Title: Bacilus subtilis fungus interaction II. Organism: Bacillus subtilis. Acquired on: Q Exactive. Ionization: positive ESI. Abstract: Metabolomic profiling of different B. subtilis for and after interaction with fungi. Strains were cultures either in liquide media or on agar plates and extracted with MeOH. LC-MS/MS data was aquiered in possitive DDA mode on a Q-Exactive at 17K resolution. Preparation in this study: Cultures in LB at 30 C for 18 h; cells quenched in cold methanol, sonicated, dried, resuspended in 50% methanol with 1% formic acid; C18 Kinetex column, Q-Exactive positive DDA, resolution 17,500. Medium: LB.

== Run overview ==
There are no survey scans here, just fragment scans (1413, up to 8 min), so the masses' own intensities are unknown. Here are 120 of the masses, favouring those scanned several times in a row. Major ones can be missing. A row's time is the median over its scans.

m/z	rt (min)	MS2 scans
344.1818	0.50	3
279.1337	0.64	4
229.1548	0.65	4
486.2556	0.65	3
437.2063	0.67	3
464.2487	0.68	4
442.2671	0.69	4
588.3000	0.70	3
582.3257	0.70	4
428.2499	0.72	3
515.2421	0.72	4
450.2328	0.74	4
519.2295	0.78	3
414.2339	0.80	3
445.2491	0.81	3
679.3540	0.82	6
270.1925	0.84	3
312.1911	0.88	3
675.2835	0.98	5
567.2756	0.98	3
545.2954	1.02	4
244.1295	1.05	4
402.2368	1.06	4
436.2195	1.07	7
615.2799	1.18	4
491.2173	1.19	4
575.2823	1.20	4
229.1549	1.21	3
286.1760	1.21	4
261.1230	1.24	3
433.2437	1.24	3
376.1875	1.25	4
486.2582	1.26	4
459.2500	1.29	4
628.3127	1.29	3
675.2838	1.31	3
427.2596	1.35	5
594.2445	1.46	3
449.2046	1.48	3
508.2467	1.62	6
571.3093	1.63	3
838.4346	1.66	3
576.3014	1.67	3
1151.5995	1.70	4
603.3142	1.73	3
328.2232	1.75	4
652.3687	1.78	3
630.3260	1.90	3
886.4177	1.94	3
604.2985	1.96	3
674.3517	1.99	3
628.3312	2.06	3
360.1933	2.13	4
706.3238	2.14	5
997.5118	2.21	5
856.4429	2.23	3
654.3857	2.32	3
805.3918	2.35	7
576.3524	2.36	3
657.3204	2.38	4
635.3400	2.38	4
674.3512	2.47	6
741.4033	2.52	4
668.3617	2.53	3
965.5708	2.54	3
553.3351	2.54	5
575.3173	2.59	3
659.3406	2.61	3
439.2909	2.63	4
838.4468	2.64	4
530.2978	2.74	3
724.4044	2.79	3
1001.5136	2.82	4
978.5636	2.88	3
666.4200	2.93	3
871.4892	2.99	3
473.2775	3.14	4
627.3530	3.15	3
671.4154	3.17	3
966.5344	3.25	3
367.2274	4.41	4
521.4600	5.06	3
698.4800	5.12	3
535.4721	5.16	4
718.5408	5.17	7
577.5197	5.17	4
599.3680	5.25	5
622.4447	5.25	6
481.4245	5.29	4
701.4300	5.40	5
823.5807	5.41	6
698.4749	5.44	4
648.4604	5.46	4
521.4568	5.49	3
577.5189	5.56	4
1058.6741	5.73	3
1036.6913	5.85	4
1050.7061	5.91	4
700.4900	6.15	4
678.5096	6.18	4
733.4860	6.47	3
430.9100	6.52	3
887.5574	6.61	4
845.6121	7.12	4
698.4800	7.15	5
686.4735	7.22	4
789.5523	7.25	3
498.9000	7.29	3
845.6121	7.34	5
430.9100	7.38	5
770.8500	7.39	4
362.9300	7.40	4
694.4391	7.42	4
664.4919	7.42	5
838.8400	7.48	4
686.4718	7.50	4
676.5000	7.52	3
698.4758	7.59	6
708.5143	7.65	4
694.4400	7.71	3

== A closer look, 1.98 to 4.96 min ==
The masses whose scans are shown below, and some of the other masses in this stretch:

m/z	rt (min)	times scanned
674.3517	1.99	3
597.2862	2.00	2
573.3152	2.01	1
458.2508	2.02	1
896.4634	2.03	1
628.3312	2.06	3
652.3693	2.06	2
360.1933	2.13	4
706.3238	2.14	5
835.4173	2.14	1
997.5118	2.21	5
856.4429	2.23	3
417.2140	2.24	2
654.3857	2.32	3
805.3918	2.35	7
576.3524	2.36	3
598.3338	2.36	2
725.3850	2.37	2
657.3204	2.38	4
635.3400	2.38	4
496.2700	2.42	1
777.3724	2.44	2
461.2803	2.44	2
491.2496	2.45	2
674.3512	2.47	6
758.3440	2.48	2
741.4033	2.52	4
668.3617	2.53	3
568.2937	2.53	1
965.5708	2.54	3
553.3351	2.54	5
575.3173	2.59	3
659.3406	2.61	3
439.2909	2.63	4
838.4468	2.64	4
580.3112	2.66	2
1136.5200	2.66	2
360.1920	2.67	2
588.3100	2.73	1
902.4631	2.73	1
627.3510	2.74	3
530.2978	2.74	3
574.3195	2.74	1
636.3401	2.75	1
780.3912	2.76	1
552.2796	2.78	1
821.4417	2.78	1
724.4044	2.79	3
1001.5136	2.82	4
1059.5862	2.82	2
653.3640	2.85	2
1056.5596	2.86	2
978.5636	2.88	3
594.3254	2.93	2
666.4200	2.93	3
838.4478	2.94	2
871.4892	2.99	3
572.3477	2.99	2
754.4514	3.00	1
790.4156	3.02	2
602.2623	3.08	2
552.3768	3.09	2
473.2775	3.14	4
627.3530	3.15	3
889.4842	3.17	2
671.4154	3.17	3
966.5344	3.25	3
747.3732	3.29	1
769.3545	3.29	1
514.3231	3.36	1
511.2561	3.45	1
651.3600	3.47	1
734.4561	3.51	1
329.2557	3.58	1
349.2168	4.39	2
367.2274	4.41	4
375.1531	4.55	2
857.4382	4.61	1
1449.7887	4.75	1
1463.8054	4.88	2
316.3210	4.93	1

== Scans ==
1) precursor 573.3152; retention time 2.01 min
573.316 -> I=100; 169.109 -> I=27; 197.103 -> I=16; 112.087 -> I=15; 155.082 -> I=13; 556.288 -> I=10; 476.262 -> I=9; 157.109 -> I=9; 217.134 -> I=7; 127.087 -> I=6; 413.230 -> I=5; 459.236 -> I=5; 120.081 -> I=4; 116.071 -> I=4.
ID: Tentatively NC(N)=NCCCC(N)C(=O)NCC(=O)N1CCCC1C(=O)NC(Cc1ccccc1)C(=O)N1CCCC1C(=O)O or a related isomer (C27H40N8O6, [M+H]+). Likely class: Polypeptides.
Chance of each structure for C27H40N8O6 [M+H]+: NC(N)=NCCCC(N)C(=O)NCC(=O)N1CCCC1C(=O)NC(Cc1ccccc1)C(=O)N1CCCC1C(=O)O 0.14 | other 0.86
Peaks: m/z 112.087 C5H10N3+ | m/z 116.071 C5H10NO2+ | m/z 120.081 C8H10N+ | m/z 127.087 C6H11N2O+ | m/z 155.082 C7H11N2O2+ | m/z 157.109 C6H13N4O+ | m/z 169.109 C7H13N4O+ | m/z 197.103 C8H13N4O2+ | m/z 217.134 C13H17N2O+ | m/z 413.230 C21H29N6O3+ | m/z 459.236 C22H31N6O5+ | m/z 476.262 C22H34N7O5+ (C5H7NO lost) | m/z 556.288 C27H38N7O6+ (NH3 lost) | m/z 573.316 C27H41N8O6+ precursor

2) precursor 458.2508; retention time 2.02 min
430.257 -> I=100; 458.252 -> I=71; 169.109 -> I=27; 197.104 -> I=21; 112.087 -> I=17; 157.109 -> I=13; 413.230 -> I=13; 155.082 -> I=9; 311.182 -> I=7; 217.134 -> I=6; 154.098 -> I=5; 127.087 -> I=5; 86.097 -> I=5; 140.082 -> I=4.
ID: Likely formula C22H31N7O4 ([M+H]+, ion C22H32N7O4+).
Peaks: m/z 86.097 C5H12N+ | m/z 112.087 C5H10N3+ | m/z 127.087 C6H11N2O+ | m/z 140.082 C6H10N3O+ | m/z 154.098 C7H12N3O+ | m/z 155.082 C7H11N2O2+ | m/z 157.109 C6H13N4O+ | m/z 169.109 C7H13N4O+ | m/z 197.104 C8H13N4O2+ | m/z 217.134 C13H17N2O+ | m/z 311.182 C13H23N6O3+ | m/z 413.230 C21H29N6O3+ (CH3NO lost) | m/z 430.257 C21H32N7O3+ (CO lost) | m/z 458.252 C22H32N7O4+ precursor

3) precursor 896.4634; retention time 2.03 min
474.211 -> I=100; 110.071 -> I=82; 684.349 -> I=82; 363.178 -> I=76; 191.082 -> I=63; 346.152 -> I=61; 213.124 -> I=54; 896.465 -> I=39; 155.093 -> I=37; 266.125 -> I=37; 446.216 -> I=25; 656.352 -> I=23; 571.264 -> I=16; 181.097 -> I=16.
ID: Low-mass fragments fit 155.093 C6H11N4O+, 110.071 C5H8N3+. Possible markers: 110.071 (histidine immonium). Formula: undetermined. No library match.

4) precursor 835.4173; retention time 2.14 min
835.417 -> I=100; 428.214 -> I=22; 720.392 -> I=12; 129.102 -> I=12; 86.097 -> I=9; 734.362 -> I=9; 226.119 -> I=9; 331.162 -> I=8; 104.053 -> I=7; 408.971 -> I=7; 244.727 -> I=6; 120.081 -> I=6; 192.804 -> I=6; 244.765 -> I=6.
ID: Likely formula C36H60N8O13 ([M+Na]+, ion C36H60N8NaO13+). Another ion of the same compound would help confirm this.
Peaks: m/z 86.097 C5H12N+ | m/z 120.081 C8H10N+ | m/z 129.102 C6H13N2O+ | m/z 226.119 C10H16N3O3+ | m/z 734.362 C35H52N5O12+ | m/z 835.417 C36H60N8NaO13+ precursor

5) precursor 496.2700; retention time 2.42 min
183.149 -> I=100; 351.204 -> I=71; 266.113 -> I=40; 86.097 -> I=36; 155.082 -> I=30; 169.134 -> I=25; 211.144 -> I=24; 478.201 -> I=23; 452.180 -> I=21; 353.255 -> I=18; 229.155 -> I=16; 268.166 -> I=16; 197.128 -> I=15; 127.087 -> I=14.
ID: Low-mass fragments fit 169.134 C9H17N2O+, 155.082 C7H11N2O2+, 127.087 C6H11N2O+, 86.097 C5H12N+. Possible markers: 86.097 (leucine or isoleucine immonium). Formula: undetermined. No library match.

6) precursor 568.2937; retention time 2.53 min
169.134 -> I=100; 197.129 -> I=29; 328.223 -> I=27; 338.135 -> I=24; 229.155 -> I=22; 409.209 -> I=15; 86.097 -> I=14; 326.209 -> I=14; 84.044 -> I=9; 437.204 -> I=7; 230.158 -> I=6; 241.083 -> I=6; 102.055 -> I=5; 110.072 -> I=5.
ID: Low-mass fragments fit 169.134 C9H17N2O+, 110.072 C5H8N3+, 102.055 C4H8NO2+, 86.097 C5H12N+, 84.044 C4H6NO+. Formula: undetermined. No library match.

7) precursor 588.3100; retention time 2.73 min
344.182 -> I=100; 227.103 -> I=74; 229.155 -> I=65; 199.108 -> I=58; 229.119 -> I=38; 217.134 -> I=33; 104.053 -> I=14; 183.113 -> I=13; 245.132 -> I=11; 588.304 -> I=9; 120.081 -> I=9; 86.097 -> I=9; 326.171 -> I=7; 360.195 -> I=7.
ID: Low-mass fragments fit 120.081 C8H10N+, 86.097 C5H12N+. Tentative formulas, best first: C31H46N3O6S+ 0.20. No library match.

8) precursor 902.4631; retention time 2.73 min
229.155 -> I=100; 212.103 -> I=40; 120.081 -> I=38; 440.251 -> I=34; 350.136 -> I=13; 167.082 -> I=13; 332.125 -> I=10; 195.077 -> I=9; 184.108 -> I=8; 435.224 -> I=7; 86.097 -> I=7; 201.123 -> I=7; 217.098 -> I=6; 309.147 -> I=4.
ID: Likely formula C42H63N9O13 ([M+H]+, ion C42H64N9O13+). Likely class: Peptidomimetics.
Chance of each structure for C42H63N9O13 [M+H]+: CCC(C)C(NC(=O)C1CCCN1C(=O)C(CC(N)=O)NC(=O)C1CCCN1C(=O)C(NC(=O)C(CC(=O)O)NC(=O)C(CO)NC(=O)C(N)Cc1ccccc1)C(C)CC)C(=O)O 0.14 | other 0.86
Peaks: m/z 86.097 C5H12N+ | m/z 120.081 C8H10N+ | m/z 167.082 C8H11N2O2+ | m/z 184.108 C8H14N3O2+ | m/z 195.077 C9H11N2O3+ | m/z 201.123 C9H17N2O3+ | m/z 212.103 C9H14N3O3+ | m/z 217.098 C12H13N2O2+ | m/z 229.155 C11H21N2O3+ | m/z 309.147 C16H17N6O+

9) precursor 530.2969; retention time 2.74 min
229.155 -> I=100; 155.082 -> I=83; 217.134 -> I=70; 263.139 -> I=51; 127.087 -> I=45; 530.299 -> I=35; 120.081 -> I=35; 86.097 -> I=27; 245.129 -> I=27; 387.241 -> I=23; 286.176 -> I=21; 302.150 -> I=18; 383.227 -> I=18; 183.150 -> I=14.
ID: Likely formula C27H39N5O6 ([M+H]+, ion C27H40N5O6+). Likely class: Polypeptides.
Peaks: m/z 86.097 C5H12N+ | m/z 120.081 C8H10N+ | m/z 127.087 C6H11N2O+ | m/z 155.082 C7H11N2O2+ | m/z 183.150 C10H19N2O+ | m/z 217.134 C13H17N2O+ | m/z 229.155 C11H21N2O3+ | m/z 245.129 C14H17N2O2+ | m/z 263.139 C14H19N2O3+ | m/z 286.176 C13H24N3O4+ | m/z 302.150 C16H20N3O3+ | m/z 530.299 C27H40N5O6+ precursor

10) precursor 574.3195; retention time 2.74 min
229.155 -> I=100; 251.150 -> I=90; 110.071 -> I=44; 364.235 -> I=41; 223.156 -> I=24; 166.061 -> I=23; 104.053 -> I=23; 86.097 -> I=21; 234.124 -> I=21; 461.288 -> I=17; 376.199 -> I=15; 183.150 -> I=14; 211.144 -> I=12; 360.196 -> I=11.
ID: Low-mass fragments fit 110.071 C5H8N3+, 86.097 C5H12N+. Possible markers: 110.071 (histidine immonium), 86.097 (leucine or isoleucine immonium). Tentative formulas, best first: C24H44N7O9+ 0.25. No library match.

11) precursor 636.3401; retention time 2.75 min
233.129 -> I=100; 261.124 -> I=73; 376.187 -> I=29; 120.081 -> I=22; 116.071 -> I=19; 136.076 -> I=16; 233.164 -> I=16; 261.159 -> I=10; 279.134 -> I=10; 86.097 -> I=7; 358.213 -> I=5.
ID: Likely formula C34H45N5O7 ([M+H]+, ion C34H46N5O7+).
Chance of each structure for C34H45N5O7 [M+H]+: CC(C)CC(NC(=O)C(N)Cc1ccccc1)C(=O)N1CCCC1C(=O)NC(Cc1ccc(O)cc1)C(=O)N1CCCC1C(=O)O (in silico) 0.06 | CCC(C)C(NC(=O)C(N)Cc1ccccc1)C(=O)N1CCCC1C(=O)NC(Cc1ccc(O)cc1)C(=O)N1CCCC1C(=O)O (in silico) 0.05 | other 0.89
Peaks: m/z 86.097 C5H12N+ | m/z 116.071 C5H10NO2+ | m/z 120.081 C8H10N+ | m/z 136.076 C8H10NO+ | m/z 233.129 C13H17N2O2+ | m/z 233.164 C12H19N5+• | m/z 261.124 C14H17N2O3+ | m/z 261.159 C15H21N2O2+ | m/z 279.134 C14H19N2O4+ | m/z 358.213 C20H28N3O3+ | m/z 376.187 C19H26N3O5+

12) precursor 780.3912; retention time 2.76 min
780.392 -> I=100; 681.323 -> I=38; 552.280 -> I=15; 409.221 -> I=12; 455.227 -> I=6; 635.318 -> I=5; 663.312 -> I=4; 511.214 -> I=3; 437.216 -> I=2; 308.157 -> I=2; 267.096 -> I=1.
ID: Likely formula C37H55N7O10 ([M+Na]+, ion C37H55N7NaO10+). Likely class: Carboxylic acids and derivatives.
Chance of each structure for C37H55N7O10 [M+Na]+: CC(NC(=O)C(N)C(C)C)C(=O)N1CCCC1C(=O)NC(Cc1ccccc1)C(=O)N1CCCC1C(=O)NC(CCC(=O)O)C(=O)NC(C(=O)O)C(C)C (in silico) 0.21 | other 0.79
Peaks: m/z 308.157 C10H22N5O6+ | m/z 780.392 C37H55N7NaO10+ precursor

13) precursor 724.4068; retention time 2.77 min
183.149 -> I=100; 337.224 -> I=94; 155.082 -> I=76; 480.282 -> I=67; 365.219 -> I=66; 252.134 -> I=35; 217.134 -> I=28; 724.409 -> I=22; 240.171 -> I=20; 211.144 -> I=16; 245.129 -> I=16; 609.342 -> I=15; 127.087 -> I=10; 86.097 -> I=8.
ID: Likely formula C37H53N7O8 ([M+H]+, ion C37H54N7O8+). Likely class: Polypeptides.
Chance of each structure for C37H53N7O8 [M+H]+: CCC(C)C(NC(=O)C1CCCN1C(=O)CNC(=O)C1CCCN1C(=O)C(Cc1ccccc1)NC(=O)C1CCCN1)C(=O)N1CCCC1C(=O)O (in silico) 0.15 | CC(C)CC(NC(=O)C1CCCN1C(=O)CNC(=O)C1CCCN1C(=O)C(Cc1ccccc1)NC(=O)C1CCCN1)C(=O)N1CCCC1C(=O)O (in silico) 0.03 | other 0.82
Peaks: m/z 86.097 C5H12N+ | m/z 127.087 C6H11N2O+ | m/z 155.082 C7H11N2O2+ | m/z 183.149 C10H19N2O+ | m/z 211.144 C11H19N2O2+ | m/z 217.134 C13H17N2O+ | m/z 240.171 C12H22N3O2+ | m/z 245.129 C14H17N2O2+ | m/z 252.134 C12H18N3O3+ | m/z 365.219 C18H29N4O4+ | m/z 480.282 C23H38N5O6+ | m/z 724.409 C37H54N7O8+ precursor

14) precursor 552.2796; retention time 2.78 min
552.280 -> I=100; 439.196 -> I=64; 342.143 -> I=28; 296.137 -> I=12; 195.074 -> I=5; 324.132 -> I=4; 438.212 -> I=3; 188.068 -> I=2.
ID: Elutes with scan 9, and together they fit one molecule, C27H39N5O6, as [M+H]+ there and [M+Na]+ here. Tentatively CC(C)CC(NC(=O)C1CCCN1C(=O)C(Cc1ccccc1)NC(=O)C1CCCN1C(=O)CN)C(=O)O or a related isomer (C27H39N5O6, [M+Na]+). Likely class: Polypeptides.
Peaks: m/z 195.074 C7H12N2NaO3+ | m/z 342.143 C16H21N3NaO4+ | m/z 439.196 C21H28N4NaO5+ | m/z 552.280 C27H39N5NaO6+ precursor

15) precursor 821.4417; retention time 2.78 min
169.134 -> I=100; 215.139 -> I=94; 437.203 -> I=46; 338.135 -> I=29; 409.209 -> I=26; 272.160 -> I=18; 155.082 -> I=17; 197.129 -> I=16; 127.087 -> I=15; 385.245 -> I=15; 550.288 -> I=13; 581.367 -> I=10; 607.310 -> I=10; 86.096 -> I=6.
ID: Likely formula C38H60N8O12 ([M+H]+, ion C38H61N8O12+). Likely class: Polypeptides.
Chance of each structure for C38H60N8O12 [M+H]+: CC(C)CC(NC(=O)C(NC(=O)C1CCCN1C(=O)C(CCC(=O)O)NC(=O)C1CCC(=O)N1)C(C)C)C(=O)NCC(=O)N1CCCC1C(=O)NC(C(=O)O)C(C)C (in silico) 0.17 | other 0.83
Peaks: m/z 86.096 C5H12N+ | m/z 127.087 C6H11N2O+ | m/z 155.082 C7H11N2O2+ | m/z 169.134 C9H17N2O+ | m/z 197.129 C10H17N2O2+ | m/z 215.139 C10H19N2O3+ | m/z 272.160 C12H22N3O4+ | m/z 338.135 C15H20N3O6+

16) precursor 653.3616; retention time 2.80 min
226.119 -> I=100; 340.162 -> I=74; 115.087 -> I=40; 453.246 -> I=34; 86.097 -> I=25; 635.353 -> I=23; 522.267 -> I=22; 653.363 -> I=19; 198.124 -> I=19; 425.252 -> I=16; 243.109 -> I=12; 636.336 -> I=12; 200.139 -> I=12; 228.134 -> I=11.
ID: Likely formula C29H48N8O9 ([M+H]+, ion C29H49N8O9+). Likely class: Carboxylic acids and derivatives.
Peaks: m/z 86.097 C5H12N+ | m/z 115.087 C5H11N2O+ | m/z 198.124 C9H16N3O2+ | m/z 200.139 C9H18N3O2+ | m/z 226.119 C10H16N3O3+ | m/z 228.134 C10H18N3O3+ | m/z 243.109 C9H15N4O4+ | m/z 340.162 C14H22N5O5+ | m/z 453.246 C20H33N6O6+ | m/z 522.267 C23H36N7O7+ | m/z 635.353 C29H47N8O8+ (H2O lost) | m/z 636.336 C29H46N7O9+ (NH3 lost) | m/z 653.363 C29H49N8O9+ precursor

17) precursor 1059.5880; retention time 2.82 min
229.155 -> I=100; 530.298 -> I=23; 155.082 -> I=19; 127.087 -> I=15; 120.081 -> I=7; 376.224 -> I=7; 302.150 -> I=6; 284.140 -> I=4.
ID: Elutes with scan 14, and together they fit one molecule, C27H39N5O6, as [M+Na]+ there and [2M+H]+ here. That would make the ion C54H79N10O12+.
Peaks: m/z 120.081 C8H10N+ | m/z 127.087 C6H11N2O+ | m/z 155.082 C7H11N2O2+ | m/z 229.155 C11H21N2O3+ | m/z 302.150 C16H20N3O3+

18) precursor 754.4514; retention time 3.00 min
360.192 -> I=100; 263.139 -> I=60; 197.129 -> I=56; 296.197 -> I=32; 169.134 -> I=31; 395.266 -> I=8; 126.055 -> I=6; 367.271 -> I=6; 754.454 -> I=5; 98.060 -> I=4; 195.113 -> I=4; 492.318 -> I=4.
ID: Likely formula C39H59N7O8 ([M+H]+, ion C39H60N7O8+). Likely class: Polypeptides.
Chance of each structure for C39H59N7O8 [M+H]+: CC(C)C(N)C(=O)N1CCCC1C(=O)NC(C(=O)NC(C(=O)N1CCCC1C(=O)N1CCCC1C(=O)NC(Cc1ccccc1)C(=O)O)C(C)C)C(C)C (in silico) 0.12 | other 0.88
Peaks: m/z 98.060 C5H8NO+ | m/z 126.055 C6H8NO2+ | m/z 169.134 C9H17N2O+ | m/z 195.113 C10H15N2O2+ | m/z 197.129 C10H17N2O2+ | m/z 263.139 C14H19N2O3+ | m/z 296.197 C15H26N3O3+ | m/z 367.271 C19H35N4O3+ | m/z 395.266 C20H35N4O4+ | m/z 754.454 C39H60N7O8+ precursor

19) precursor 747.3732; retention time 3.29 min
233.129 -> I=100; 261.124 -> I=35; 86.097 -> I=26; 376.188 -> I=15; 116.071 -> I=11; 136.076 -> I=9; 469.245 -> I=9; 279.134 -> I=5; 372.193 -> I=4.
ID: Likely formula C39H50N6O9 ([M+H]+, ion C39H51N6O9+). Likely class: Polypeptides.
Chance of each structure for C39H50N6O9 [M+H]+: CC(C)CC(NC(=O)C(Cc1ccccc1)NC(=O)C1CCC(=O)N1)C(=O)N1CCCC1C(=O)NC(Cc1ccc(O)cc1)C(=O)N1CCCC1C(=O)O (in silico) 0.18 | other 0.82
Peaks: m/z 86.097 C5H12N+ | m/z 116.071 C5H10NO2+ | m/z 136.076 C8H10NO+ | m/z 233.129 C13H17N2O2+ | m/z 261.124 C14H17N2O3+ | m/z 279.134 C14H19N2O4+ | m/z 372.193 C20H26N3O4+ | m/z 376.188 C19H26N3O5+

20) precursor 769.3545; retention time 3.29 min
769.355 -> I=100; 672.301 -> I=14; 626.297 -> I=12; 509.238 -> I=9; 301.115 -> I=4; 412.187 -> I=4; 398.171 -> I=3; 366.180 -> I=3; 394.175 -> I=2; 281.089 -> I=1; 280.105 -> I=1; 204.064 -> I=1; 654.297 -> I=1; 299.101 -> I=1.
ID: Comes out with scan 19, and the two masses fit one molecule, C39H50N6O9, as [M+H]+ there and [M+Na]+ here. That would make the ion C39H50N6NaO9+.
Peaks: m/z 204.064 C9H11NNaO3+ | m/z 366.180 C19H25N3NaO3+ | m/z 398.171 C21H24N3O5+ | m/z 769.355 C39H50N6NaO9+ precursor

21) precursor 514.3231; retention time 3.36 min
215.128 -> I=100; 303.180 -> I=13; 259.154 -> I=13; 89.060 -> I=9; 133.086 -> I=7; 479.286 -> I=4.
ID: Likely formula C23H44O11 ([M+NH4]+, ion C23H48NO11+).
Chance of each structure for C23H44O11 [M+NH4]+: O=C(O)CCCCCCCC(=O)OCCOCCOCCOCCOCCOCCOCCO (in silico) 0.15 | O=C(CCCCCCCC(=O)OCCOCCOCCOCCO)OCCOCCOCCO (in silico) 0.07 | other 0.78
Peaks: m/z 89.060 C4H9O2+ | m/z 133.086 C6H13O3+ | m/z 215.128 C11H19O4+ | m/z 259.154 C13H23O5+

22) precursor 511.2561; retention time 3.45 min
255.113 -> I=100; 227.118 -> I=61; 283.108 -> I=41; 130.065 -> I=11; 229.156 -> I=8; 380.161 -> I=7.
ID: Likely formula C27H34N4O6 ([M+H]+, ion C27H35N4O6+).
Peaks: m/z 130.065 C9H8N+ | m/z 227.118 C14H15N2O+ | m/z 229.156 C11H21N2O3+ | m/z 255.113 C15H15N2O2+ | m/z 283.108 C16H15N2O3+ | m/z 380.161 C21H22N3O4+

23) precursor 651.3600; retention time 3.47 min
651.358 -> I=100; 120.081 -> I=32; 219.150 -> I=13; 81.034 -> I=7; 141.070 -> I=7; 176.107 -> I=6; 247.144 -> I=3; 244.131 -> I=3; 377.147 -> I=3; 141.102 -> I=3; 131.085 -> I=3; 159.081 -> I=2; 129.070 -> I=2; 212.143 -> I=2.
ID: Low-mass fragments fit 141.102 C7H13N2O+, 141.070 C11H9+, 131.085 C10H11+, 129.070 C10H9+, 120.081 C8H10N+, 81.034 C5H5O+. Possible markers: 120.081 (phenylalanine immonium). Formula: undetermined. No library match.

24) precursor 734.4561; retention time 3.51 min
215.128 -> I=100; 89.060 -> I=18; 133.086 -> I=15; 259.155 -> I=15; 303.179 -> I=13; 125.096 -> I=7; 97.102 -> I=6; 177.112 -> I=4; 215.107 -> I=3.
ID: Likely formula C33H64O16 ([M+NH4]+, ion C33H68NO16+).
Peaks: m/z 89.060 C4H9O2+ | m/z 97.102 C7H13+ | m/z 125.096 C8H13O+ | m/z 133.086 C6H13O3+ | m/z 215.128 C11H19O4+ | m/z 259.155 C13H23O5+

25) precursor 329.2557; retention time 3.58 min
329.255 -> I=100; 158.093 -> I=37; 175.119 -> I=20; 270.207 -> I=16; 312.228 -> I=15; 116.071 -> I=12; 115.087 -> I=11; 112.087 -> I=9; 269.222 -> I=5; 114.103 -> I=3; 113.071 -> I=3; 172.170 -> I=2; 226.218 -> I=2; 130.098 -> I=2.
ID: [M+H]+ of C10:0 N-Acyl Arginine (C16H32N4O3); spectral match. CCCCCCCCCC(=O)NC(CCCN=C(N)N)C(=O)O.
Peaks: m/z 112.087 C5H10N3+ | m/z 113.071 C5H9N2O+ | m/z 114.103 C5H12N3+ | m/z 115.087 C5H11N2O+ | m/z 116.071 C5H10NO2+ | m/z 130.098 C5H12N3O+ | m/z 158.093 C6H12N3O2+ (*C(CCCN=C(N)N)C(=O)O) | m/z 172.170 C10H22NO+ (*NC(=O)CCCCCCCCC) | m/z 175.119 C6H15N4O2+ (*NC(CCCN=C(N)N)C(=O)O) | m/z 226.218 C14H28NO+ | m/z 269.222 C15H29N2O2+ (CH4N2O lost) | m/z 270.207 C15H28NO3+ (*CCCC(NC(=O)CCCCCCCCC)C(=O)O) | m/z 312.228 C16H30N3O3+ (NH3 lost) | m/z 329.255 C16H33N4O3+ precursor

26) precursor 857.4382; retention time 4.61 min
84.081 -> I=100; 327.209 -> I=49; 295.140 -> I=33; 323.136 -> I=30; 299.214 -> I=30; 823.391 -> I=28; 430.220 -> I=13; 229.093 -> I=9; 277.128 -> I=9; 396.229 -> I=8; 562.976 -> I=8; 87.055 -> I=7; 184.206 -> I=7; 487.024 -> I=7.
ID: Low-mass fragments fit 87.055 C3H7N2O+, 84.081 C5H10N+. Possible markers: 84.081 (lysine or pipecolate immonium). Formula: undetermined. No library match.

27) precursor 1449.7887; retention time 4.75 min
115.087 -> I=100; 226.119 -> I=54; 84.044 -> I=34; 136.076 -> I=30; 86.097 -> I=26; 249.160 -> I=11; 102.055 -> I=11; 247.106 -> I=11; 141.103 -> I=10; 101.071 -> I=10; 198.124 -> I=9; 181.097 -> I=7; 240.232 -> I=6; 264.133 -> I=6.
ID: Tentatively CCCCCCCCCCCCC(O)CC(=O)NC(CCC(=O)O)C(=O)NC(CCCN)C(=O)NC1Cc2ccc(cc2)OC(=O)C(C(C)CC)NC(=O)C(Cc2ccc(O)cc2)NC(=O)C(CCC(N)=O)NC(=O)C2CCCN2C(=O)C(C)NC(=O)C(CCC(=O)O)NC(=O)C(C(C)O)NC1=O or a related isomer (C71H108N12O20, [M+H]+). Likely class: Peptidomimetics.
Peaks: m/z 84.044 C4H6NO+ | m/z 86.097 C5H12N+ | m/z 101.071 C4H9N2O+ | m/z 102.055 C4H8NO2+ | m/z 115.087 C5H11N2O+ | m/z 136.076 C8H10NO+ | m/z 141.103 C7H13N2O+ | m/z 181.097 C9H13N2O2+ | m/z 198.124 C9H16N3O2+ | m/z 226.119 C10H16N3O3+ | m/z 240.232 C15H30NO+ | m/z 247.106 C9H11N8O+ | m/z 249.160 C14H21N2O2+

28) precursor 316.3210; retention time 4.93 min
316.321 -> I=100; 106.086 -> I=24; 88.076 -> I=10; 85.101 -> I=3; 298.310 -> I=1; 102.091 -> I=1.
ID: Composition C19H42NO2+; not identified further.
Peaks: m/z 85.101 C6H13+ | m/z 298.310 C19H40NO+ (H2O lost) | m/z 316.321 C19H42NO2+ precursor

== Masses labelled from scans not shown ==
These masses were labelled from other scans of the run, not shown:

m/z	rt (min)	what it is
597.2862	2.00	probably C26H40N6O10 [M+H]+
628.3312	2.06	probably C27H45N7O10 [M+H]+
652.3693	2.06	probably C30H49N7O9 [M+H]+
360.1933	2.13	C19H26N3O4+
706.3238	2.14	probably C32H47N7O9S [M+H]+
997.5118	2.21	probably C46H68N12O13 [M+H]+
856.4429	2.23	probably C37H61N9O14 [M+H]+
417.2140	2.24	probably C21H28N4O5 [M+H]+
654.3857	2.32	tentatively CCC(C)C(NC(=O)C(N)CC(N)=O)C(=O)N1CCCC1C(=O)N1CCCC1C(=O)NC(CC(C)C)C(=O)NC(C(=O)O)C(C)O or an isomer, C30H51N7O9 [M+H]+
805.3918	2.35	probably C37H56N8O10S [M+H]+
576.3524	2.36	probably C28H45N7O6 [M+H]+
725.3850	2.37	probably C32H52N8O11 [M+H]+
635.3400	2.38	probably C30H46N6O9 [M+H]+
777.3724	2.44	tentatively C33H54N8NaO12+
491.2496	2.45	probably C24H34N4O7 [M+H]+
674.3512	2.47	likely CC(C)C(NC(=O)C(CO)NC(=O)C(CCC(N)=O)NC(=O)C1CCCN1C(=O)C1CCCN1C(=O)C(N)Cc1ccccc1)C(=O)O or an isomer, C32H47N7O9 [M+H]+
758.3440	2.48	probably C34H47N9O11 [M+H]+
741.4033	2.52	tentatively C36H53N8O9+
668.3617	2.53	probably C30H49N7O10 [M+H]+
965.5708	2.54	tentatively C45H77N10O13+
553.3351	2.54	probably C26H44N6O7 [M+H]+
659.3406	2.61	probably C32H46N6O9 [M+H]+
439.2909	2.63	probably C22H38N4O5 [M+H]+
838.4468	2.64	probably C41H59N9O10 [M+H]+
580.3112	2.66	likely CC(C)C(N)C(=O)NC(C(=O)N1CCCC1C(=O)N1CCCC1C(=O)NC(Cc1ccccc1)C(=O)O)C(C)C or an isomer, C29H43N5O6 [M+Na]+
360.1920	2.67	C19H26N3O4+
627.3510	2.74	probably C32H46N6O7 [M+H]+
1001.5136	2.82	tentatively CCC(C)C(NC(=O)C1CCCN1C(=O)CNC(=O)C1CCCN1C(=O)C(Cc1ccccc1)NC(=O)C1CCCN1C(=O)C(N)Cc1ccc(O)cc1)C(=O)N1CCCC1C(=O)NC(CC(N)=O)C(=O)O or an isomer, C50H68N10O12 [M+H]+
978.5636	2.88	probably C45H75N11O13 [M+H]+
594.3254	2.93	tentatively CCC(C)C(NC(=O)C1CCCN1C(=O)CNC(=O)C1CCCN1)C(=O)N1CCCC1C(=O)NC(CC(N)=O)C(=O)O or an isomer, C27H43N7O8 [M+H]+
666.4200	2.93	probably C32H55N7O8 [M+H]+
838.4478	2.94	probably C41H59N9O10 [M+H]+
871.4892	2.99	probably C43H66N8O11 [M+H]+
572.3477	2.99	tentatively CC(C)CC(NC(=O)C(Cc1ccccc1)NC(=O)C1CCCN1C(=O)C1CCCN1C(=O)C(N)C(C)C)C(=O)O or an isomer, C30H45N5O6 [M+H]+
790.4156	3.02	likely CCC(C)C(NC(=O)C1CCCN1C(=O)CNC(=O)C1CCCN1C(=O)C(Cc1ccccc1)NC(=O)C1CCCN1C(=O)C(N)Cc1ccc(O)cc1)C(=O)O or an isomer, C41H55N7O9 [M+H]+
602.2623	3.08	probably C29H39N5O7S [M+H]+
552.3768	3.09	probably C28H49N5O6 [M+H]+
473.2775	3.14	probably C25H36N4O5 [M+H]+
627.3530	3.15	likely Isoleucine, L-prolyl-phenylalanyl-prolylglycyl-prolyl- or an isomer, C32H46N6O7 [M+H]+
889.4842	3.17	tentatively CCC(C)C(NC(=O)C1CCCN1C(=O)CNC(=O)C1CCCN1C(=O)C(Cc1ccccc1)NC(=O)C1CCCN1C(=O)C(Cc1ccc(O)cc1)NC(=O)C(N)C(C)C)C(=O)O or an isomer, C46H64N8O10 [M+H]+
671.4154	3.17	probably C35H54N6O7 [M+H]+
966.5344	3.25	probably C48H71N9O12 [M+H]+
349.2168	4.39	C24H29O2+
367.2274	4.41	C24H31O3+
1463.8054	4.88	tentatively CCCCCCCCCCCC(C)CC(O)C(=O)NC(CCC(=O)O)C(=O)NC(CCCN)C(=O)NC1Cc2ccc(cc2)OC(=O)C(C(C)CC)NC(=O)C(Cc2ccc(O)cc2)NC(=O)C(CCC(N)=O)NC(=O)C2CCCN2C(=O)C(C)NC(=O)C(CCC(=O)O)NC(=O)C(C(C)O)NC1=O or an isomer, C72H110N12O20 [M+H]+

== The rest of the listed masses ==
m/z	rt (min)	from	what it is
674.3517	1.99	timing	probably [M+Na]+ of the molecule that gives 652.3693 (C30H49N7O9)
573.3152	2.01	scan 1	tentatively NC(N)=NCCCC(N)C(=O)NCC(=O)N1CCCC1C(=O)NC(Cc1ccccc1)C(=O)N1CCCC1C(=O)O or an isomer, C27H40N8O6 [M+H]+
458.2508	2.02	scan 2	probably C22H31N7O4 [M+H]+
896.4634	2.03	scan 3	unassigned
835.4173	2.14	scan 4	probably C36H60N8O13 [M+Na]+
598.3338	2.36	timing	probably [M+Na]+ of the molecule that gives 576.3524 (C28H45N7O6)
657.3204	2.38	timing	probably [M+Na]+ of the molecule that gives 635.3400 (C30H46N6O9)
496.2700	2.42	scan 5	unassigned
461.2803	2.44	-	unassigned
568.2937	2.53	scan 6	unassigned
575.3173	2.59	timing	probably [M+Na]+ of the molecule that gives 553.3351 (C26H44N6O7)
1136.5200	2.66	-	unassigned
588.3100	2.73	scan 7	unassigned
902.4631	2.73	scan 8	probably C42H63N9O13 [M+H]+
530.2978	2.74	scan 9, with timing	probably [M+H]+ of the molecule that gives 552.2796 (C27H39N5O6)
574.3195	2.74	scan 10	unassigned
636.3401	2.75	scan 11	probably C34H45N5O7 [M+H]+
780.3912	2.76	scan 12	probably C37H55N7O10 [M+Na]+
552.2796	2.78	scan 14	tentatively CC(C)CC(NC(=O)C1CCCN1C(=O)C(Cc1ccccc1)NC(=O)C1CCCN1C(=O)CN)C(=O)O or an isomer, C27H39N5O6 [M+Na]+
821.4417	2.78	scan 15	probably C38H60N8O12 [M+H]+
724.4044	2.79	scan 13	probably C37H53N7O8 [M+H]+
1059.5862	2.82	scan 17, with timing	probably [2M+H]+ of the molecule that gives 552.2796 (C27H39N5O6)
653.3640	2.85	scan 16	probably C29H48N8O9 [M+H]+
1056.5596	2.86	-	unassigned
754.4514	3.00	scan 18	probably C39H59N7O8 [M+H]+
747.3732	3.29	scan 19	probably C39H50N6O9 [M+H]+
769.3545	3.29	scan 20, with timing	probably [M+Na]+ of the molecule that gives 747.3732 (C39H50N6O9)
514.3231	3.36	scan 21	probably C23H44O11 [M+NH4]+, in a PEG-type series, so probably a contaminant
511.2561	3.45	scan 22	probably C27H34N4O6 [M+H]+
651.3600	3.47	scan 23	unassigned
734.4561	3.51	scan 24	probably C33H64O16 [M+NH4]+, in a PEG-type series, so probably a contaminant
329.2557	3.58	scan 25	putatively C10:0 N-Acyl Arginine, C16H32N4O3 [M+H]+
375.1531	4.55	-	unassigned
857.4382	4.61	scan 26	unassigned
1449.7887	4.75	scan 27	tentatively CCCCCCCCCCCCC(O)CC(=O)NC(CCC(=O)O)C(=O)NC(CCCN)C(=O)NC1Cc2ccc(cc2)OC(=O)C(C(C)CC)NC(=O)C(Cc2ccc(O)cc2)NC(=O)C(CCC(N)=O)NC(=O)C2CCCN2C(=O)C(C)NC(=O)C(CCC(=O)O)NC(=O)C(C(C)O)NC1=O or an isomer, C71H108N12O20 [M+H]+
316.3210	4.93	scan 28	C19H42NO2+

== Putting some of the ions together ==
- At 2.06 min, 2 masses probably come from one molecule, C30H49N7O9: 652.3693 [M+H]+ and 674.3517 [M+Na]+.
- At 2.36 min, 2 masses probably come from one molecule, C28H45N7O6: 576.3524 [M+H]+ and 598.3338 [M+Na]+.
- At 2.38 min, 2 masses probably come from one molecule, C30H46N6O9: 635.3400 [M+H]+ and 657.3204 [M+Na]+.
- At 2.54 min, 2 masses probably come from one molecule, C26H44N6O7: 553.3351 [M+H]+ and 575.3173 [M+Na]+.
- At 2.78 min, 3 masses probably come from one molecule, tentatively CC(C)CC(NC(=O)C1CCCN1C(=O)C(Cc1ccccc1)NC(=O)C1CCCN1C(=O)CN)C(=O)O or an isomer (C27H39N5O6): 552.2796 [M+Na]+, 530.2978 [M+H]+ and 1059.5862 [2M+H]+.
- At 3.29 min, 2 masses probably come from one molecule, C39H50N6O9: 747.3732 [M+H]+ and 769.3545 [M+Na]+.